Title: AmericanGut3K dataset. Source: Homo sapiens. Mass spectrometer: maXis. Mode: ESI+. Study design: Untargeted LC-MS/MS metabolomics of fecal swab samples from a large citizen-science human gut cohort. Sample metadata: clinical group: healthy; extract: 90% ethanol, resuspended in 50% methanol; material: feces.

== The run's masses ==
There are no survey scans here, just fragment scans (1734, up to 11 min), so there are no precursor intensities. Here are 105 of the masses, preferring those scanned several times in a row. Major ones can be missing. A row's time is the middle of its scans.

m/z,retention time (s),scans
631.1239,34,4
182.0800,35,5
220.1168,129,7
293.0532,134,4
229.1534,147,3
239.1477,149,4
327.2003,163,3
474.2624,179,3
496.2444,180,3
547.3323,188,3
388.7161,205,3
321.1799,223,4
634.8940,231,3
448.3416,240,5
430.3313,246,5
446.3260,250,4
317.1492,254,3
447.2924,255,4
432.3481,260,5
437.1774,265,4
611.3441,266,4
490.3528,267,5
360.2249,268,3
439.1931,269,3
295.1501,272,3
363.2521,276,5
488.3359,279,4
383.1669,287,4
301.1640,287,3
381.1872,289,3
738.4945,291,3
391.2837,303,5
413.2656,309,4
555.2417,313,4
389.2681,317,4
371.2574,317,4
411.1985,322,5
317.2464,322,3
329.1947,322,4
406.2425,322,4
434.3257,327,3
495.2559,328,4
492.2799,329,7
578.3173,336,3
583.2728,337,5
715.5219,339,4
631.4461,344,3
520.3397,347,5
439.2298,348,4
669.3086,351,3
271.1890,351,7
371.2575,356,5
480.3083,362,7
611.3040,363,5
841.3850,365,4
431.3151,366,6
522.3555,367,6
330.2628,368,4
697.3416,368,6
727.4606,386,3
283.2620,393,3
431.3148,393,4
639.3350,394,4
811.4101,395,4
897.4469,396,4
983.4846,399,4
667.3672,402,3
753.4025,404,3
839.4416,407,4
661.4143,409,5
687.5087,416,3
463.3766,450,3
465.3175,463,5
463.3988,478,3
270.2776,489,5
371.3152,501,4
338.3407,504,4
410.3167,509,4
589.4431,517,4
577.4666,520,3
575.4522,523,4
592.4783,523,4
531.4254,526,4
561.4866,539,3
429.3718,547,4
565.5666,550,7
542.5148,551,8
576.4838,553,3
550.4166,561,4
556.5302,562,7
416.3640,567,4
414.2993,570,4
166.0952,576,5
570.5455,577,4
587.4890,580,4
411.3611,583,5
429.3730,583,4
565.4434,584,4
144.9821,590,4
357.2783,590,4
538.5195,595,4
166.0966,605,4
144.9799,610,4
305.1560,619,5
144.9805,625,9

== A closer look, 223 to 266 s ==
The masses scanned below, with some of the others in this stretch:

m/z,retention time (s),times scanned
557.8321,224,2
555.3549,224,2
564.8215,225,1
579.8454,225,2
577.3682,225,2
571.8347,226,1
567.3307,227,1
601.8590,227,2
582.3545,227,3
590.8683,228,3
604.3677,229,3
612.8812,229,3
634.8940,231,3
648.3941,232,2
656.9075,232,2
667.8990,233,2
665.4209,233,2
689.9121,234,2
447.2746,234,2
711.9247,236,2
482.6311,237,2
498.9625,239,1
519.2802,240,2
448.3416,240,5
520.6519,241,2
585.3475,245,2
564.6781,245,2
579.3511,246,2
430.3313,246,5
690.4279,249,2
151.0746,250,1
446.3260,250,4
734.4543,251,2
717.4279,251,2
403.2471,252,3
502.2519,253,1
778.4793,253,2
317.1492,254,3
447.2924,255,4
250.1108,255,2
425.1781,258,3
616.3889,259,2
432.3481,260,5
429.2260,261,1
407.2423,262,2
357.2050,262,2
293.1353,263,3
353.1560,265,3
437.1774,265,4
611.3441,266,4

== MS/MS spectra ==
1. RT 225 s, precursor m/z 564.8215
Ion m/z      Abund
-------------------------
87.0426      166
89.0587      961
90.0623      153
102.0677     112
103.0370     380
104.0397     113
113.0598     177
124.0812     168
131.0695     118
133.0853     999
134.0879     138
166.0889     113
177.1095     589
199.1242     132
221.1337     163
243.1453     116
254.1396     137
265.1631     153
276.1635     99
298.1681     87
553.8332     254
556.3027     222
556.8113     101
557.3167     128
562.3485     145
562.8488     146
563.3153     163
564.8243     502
By mass alone: 133.0853 C6H13O3+, 131.0695 C6H11O3+, 89.0587 C4H9O2+, 87.0426 C4H7O2+. No confident formula. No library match.

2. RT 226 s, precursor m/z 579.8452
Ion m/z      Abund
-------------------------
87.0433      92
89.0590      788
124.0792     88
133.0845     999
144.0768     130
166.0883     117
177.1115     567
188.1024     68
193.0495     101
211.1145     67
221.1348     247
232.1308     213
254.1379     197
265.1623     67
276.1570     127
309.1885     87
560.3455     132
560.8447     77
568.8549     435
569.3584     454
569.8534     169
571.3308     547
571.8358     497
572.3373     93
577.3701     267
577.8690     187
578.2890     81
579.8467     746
By mass alone: 89.0590 C4H9O2+, 87.0433 C4H7O2+. No confident formula. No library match.

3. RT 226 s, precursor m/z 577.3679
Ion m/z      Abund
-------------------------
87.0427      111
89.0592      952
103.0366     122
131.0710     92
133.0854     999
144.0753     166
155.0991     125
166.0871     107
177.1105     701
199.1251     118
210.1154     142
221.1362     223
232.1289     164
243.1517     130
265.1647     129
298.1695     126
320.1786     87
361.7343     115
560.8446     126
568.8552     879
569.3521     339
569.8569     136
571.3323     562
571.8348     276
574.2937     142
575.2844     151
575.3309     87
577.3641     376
By mass alone: 144.0753 C5H10N3O2+, 133.0854 C6H13O3+, 89.0592 C4H9O2+, 87.0427 C4H7O2+. No confident formula. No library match.

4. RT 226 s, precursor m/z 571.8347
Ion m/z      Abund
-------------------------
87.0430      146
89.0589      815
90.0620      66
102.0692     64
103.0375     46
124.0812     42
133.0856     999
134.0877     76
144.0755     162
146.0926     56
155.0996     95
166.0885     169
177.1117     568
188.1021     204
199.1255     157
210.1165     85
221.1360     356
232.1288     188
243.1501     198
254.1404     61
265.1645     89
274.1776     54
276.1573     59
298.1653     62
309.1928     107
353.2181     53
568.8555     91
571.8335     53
By mass alone: 144.0755 C5H10N3O2+, 133.0856 C6H13O3+, 89.0589 C4H9O2+, 87.0430 C4H7O2+. No confident formula. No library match.

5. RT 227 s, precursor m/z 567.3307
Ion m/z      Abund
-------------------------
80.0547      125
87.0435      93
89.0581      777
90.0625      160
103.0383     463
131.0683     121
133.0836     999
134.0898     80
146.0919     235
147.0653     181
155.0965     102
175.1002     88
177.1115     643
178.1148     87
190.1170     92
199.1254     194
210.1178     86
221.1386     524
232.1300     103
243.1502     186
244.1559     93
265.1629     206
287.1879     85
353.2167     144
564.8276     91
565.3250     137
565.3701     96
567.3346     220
By mass alone: 103.0383 C4H7O3+, 87.0435 C4H7O2+. No confident formula. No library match.

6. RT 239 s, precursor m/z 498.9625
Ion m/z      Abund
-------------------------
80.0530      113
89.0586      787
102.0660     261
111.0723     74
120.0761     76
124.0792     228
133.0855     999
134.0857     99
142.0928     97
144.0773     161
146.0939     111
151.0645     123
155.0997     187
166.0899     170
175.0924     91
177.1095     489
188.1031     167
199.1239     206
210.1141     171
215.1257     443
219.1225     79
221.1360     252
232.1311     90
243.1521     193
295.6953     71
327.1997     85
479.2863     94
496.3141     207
By mass alone: 133.0855 C6H13O3+, 89.0586 C4H9O2+. No confident formula. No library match.

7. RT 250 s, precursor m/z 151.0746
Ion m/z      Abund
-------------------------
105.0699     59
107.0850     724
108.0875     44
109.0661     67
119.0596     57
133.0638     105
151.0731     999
The ion is C9H11O2+.
Peaks:
105.0699 C8H9+
107.0850 C8H11+
133.0638 C9H9O+
151.0731 precursor

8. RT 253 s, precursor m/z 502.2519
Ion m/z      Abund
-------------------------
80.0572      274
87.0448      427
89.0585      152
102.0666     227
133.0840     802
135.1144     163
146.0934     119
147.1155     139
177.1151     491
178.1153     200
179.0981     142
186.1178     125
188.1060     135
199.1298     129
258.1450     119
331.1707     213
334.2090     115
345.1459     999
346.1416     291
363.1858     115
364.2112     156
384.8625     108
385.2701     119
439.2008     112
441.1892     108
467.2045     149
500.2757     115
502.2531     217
By mass alone: 147.1155 C11H15+, 89.0585 C4H9O2+. No confident formula. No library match.

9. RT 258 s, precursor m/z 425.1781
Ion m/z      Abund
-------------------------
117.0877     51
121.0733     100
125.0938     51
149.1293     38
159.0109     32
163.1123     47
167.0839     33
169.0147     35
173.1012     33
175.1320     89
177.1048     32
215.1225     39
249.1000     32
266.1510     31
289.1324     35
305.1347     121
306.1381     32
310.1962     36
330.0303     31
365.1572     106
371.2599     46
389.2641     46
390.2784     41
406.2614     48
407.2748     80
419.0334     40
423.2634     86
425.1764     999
Ion formula probably C19H30NaO9+. This ion alone may not settle the call.

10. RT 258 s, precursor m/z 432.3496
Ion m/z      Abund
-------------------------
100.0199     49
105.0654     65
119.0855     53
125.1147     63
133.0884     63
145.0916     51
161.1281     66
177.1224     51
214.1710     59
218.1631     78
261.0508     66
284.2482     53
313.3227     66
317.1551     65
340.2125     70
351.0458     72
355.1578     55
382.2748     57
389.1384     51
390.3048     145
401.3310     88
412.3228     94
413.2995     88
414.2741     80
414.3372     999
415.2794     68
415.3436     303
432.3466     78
Precursor loses H2O to 414.3372. By mass alone: 119.0855 C9H11+. Formula candidates: C24H50NO3S+, score 0.46. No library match.

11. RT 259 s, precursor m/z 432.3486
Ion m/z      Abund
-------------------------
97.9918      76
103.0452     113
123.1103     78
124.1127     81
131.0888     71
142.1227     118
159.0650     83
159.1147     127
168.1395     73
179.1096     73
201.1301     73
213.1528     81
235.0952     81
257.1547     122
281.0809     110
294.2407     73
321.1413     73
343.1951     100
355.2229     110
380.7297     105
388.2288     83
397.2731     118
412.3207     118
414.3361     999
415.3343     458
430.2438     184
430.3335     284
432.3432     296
The ion is C27H46NO3+. A better scan would help confirm this.

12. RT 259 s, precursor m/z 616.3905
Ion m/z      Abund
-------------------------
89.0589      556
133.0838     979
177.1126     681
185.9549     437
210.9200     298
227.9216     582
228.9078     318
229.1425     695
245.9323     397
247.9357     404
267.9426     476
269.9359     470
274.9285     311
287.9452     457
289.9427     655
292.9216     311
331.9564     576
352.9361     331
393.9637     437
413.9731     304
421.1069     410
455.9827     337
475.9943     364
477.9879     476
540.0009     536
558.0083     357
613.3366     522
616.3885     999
Ion formula probably C28H58NO13+. A better scan would help confirm this. Much of the strong signal is not assigned to this ion.

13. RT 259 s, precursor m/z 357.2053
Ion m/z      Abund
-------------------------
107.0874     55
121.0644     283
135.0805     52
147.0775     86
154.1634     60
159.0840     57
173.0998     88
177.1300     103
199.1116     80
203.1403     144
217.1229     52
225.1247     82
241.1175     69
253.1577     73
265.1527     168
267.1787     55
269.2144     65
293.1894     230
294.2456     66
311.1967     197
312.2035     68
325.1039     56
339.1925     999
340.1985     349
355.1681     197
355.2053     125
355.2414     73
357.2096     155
Ion C22H29O4+, likely [M+H]+ of C22H28O4; structure open.
Peaks:
121.0644 C8H9O+
225.1247 C16H17O+
253.1577 C18H21O+
293.1894 C21H25O+
311.1967 C21H27O2+
339.1925 C22H27O3+

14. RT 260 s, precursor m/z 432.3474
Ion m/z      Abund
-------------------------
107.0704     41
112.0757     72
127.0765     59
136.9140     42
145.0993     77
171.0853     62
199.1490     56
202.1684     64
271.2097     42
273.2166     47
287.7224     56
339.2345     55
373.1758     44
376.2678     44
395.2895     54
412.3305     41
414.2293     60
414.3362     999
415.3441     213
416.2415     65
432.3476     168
Ion formula probably C27H46NO3+.

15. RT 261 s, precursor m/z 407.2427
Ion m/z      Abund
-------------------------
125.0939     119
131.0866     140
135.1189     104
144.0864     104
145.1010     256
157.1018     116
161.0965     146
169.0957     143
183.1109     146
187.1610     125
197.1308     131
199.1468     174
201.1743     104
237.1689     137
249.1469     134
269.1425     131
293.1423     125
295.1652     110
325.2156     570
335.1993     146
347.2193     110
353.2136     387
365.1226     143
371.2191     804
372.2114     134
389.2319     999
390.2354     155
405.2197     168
Ion C23H35O6+, likely [M+H]+ of C23H34O6; structure open.

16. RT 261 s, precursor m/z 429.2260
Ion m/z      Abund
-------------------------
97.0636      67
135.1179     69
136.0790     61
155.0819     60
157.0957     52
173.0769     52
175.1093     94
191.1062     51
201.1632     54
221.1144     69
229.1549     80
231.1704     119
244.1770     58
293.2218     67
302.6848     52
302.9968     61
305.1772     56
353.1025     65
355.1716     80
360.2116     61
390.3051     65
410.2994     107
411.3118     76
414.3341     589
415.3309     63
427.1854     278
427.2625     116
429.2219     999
No confident formula. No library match.

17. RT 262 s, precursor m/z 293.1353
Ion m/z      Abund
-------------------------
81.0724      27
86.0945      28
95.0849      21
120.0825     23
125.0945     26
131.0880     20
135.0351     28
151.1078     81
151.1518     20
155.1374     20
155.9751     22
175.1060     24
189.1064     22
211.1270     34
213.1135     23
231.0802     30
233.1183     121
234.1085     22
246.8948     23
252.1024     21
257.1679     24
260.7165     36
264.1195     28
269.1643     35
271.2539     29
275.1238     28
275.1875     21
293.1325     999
Precursor loses H2O to 275.1238. By mass alone: 95.0849 C7H11+. No confident formula. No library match.

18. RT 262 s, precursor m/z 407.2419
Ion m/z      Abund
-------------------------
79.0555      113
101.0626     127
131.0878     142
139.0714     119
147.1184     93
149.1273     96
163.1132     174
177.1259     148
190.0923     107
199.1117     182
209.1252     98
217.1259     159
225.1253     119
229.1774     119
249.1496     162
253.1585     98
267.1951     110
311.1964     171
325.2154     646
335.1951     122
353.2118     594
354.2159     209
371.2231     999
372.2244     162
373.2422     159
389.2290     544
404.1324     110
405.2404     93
Ion C23H35O6+, likely [M+H]+ of C23H34O6; structure open.

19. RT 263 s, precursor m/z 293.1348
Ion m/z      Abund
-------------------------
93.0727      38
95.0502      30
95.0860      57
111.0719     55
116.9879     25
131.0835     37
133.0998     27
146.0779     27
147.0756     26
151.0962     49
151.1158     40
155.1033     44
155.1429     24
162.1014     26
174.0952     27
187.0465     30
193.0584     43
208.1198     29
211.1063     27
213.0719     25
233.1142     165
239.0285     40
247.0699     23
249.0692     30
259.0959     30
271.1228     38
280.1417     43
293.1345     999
Ion formula probably C14H22NaO5+.

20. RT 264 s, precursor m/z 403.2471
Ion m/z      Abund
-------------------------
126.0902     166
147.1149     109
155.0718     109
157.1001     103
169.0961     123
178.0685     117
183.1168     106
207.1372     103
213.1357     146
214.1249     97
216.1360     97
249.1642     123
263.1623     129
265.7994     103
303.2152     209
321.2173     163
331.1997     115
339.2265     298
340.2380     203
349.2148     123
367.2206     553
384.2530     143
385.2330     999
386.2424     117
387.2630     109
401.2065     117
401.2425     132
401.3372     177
Ion C24H35O5+, likely [M+H]+ of C24H34O5; structure open.

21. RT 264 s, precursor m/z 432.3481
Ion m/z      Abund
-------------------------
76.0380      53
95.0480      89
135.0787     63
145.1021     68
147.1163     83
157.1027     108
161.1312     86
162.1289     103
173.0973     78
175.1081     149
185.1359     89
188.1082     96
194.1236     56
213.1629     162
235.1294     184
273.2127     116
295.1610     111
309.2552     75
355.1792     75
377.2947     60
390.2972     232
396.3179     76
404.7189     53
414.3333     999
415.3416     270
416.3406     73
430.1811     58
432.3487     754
By mass alone: 161.1312 C12H17+, 147.1163 C11H15+, 76.0380 C2H6NO2+. Formula candidates: C27H46NO3+, score 0.21. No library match.

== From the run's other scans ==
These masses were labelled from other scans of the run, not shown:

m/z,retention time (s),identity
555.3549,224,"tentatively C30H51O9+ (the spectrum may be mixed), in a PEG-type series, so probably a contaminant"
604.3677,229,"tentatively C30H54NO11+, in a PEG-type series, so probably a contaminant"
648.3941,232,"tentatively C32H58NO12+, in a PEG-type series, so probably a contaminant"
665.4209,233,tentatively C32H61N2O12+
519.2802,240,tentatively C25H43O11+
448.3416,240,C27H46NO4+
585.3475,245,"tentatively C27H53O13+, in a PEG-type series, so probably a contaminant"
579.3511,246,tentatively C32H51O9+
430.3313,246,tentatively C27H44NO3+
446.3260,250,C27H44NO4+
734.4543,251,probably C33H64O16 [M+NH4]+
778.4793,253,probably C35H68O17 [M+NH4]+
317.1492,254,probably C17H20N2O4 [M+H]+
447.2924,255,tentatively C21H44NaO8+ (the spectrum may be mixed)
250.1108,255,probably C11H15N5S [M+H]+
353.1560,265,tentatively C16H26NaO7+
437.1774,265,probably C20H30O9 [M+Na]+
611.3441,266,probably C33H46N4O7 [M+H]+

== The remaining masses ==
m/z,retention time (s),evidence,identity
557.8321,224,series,"likely an ethoxylated polymer, in a series with steps of C2H4O"
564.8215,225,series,"likely an ethoxylated polymer, in a series with steps of C2H4O"
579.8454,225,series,"likely an ethoxylated polymer, in a series with steps of C2H4O"
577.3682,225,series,"likely an ethoxylated polymer, in a series with steps of C2H4O"
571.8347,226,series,"likely an ethoxylated polymer, in a series with steps of C2H4O"
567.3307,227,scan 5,no label
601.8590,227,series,"likely an ethoxylated polymer, in a series with steps of C2H4O"
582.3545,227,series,"likely an ethoxylated polymer, in a series with steps of C2H4O"
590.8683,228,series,"likely an ethoxylated polymer, in a series with steps of C2H4O"
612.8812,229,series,"likely an ethoxylated polymer, in a series with steps of C2H4O"
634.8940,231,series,"likely an ethoxylated polymer, in a series with steps of C2H4O"
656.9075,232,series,"likely an ethoxylated polymer, in a series with steps of C2H4O"
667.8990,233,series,"likely an ethoxylated polymer, in a series with steps of C2H4O"
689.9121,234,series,"likely an ethoxylated polymer, in a series with steps of C2H4O"
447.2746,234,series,"likely an ethoxylated polymer, in a series with steps of C2H4O"
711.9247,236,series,"likely an ethoxylated polymer, in a series with steps of C2H4O"
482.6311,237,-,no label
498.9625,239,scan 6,no label
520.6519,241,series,"likely an ethoxylated polymer, in a series with steps of C2H4O"
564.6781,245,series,"likely an ethoxylated polymer, in a series with steps of C2H4O"
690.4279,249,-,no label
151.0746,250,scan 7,C9H11O2+
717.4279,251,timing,probably [M+H]+ of the molecule that gives 734.4543 (C33H64O16)
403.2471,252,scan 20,probably C24H34O5 [M+H]+
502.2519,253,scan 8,no label
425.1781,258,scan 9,tentatively C19H30NaO9+
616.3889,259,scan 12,tentatively C28H58NO13+ (the spectrum may be mixed)
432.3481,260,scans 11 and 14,probably C27H46NO3+
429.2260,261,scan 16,no label
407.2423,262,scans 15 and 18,probably C23H34O6 [M+H]+
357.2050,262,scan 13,probably C22H28O4 [M+H]+
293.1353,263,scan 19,tentatively C14H22NaO5+

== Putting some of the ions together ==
- At 251 s, 2 masses probably come from one molecule, C33H64O16: 734.4543 [M+NH4]+ and 717.4279 [M+H]+.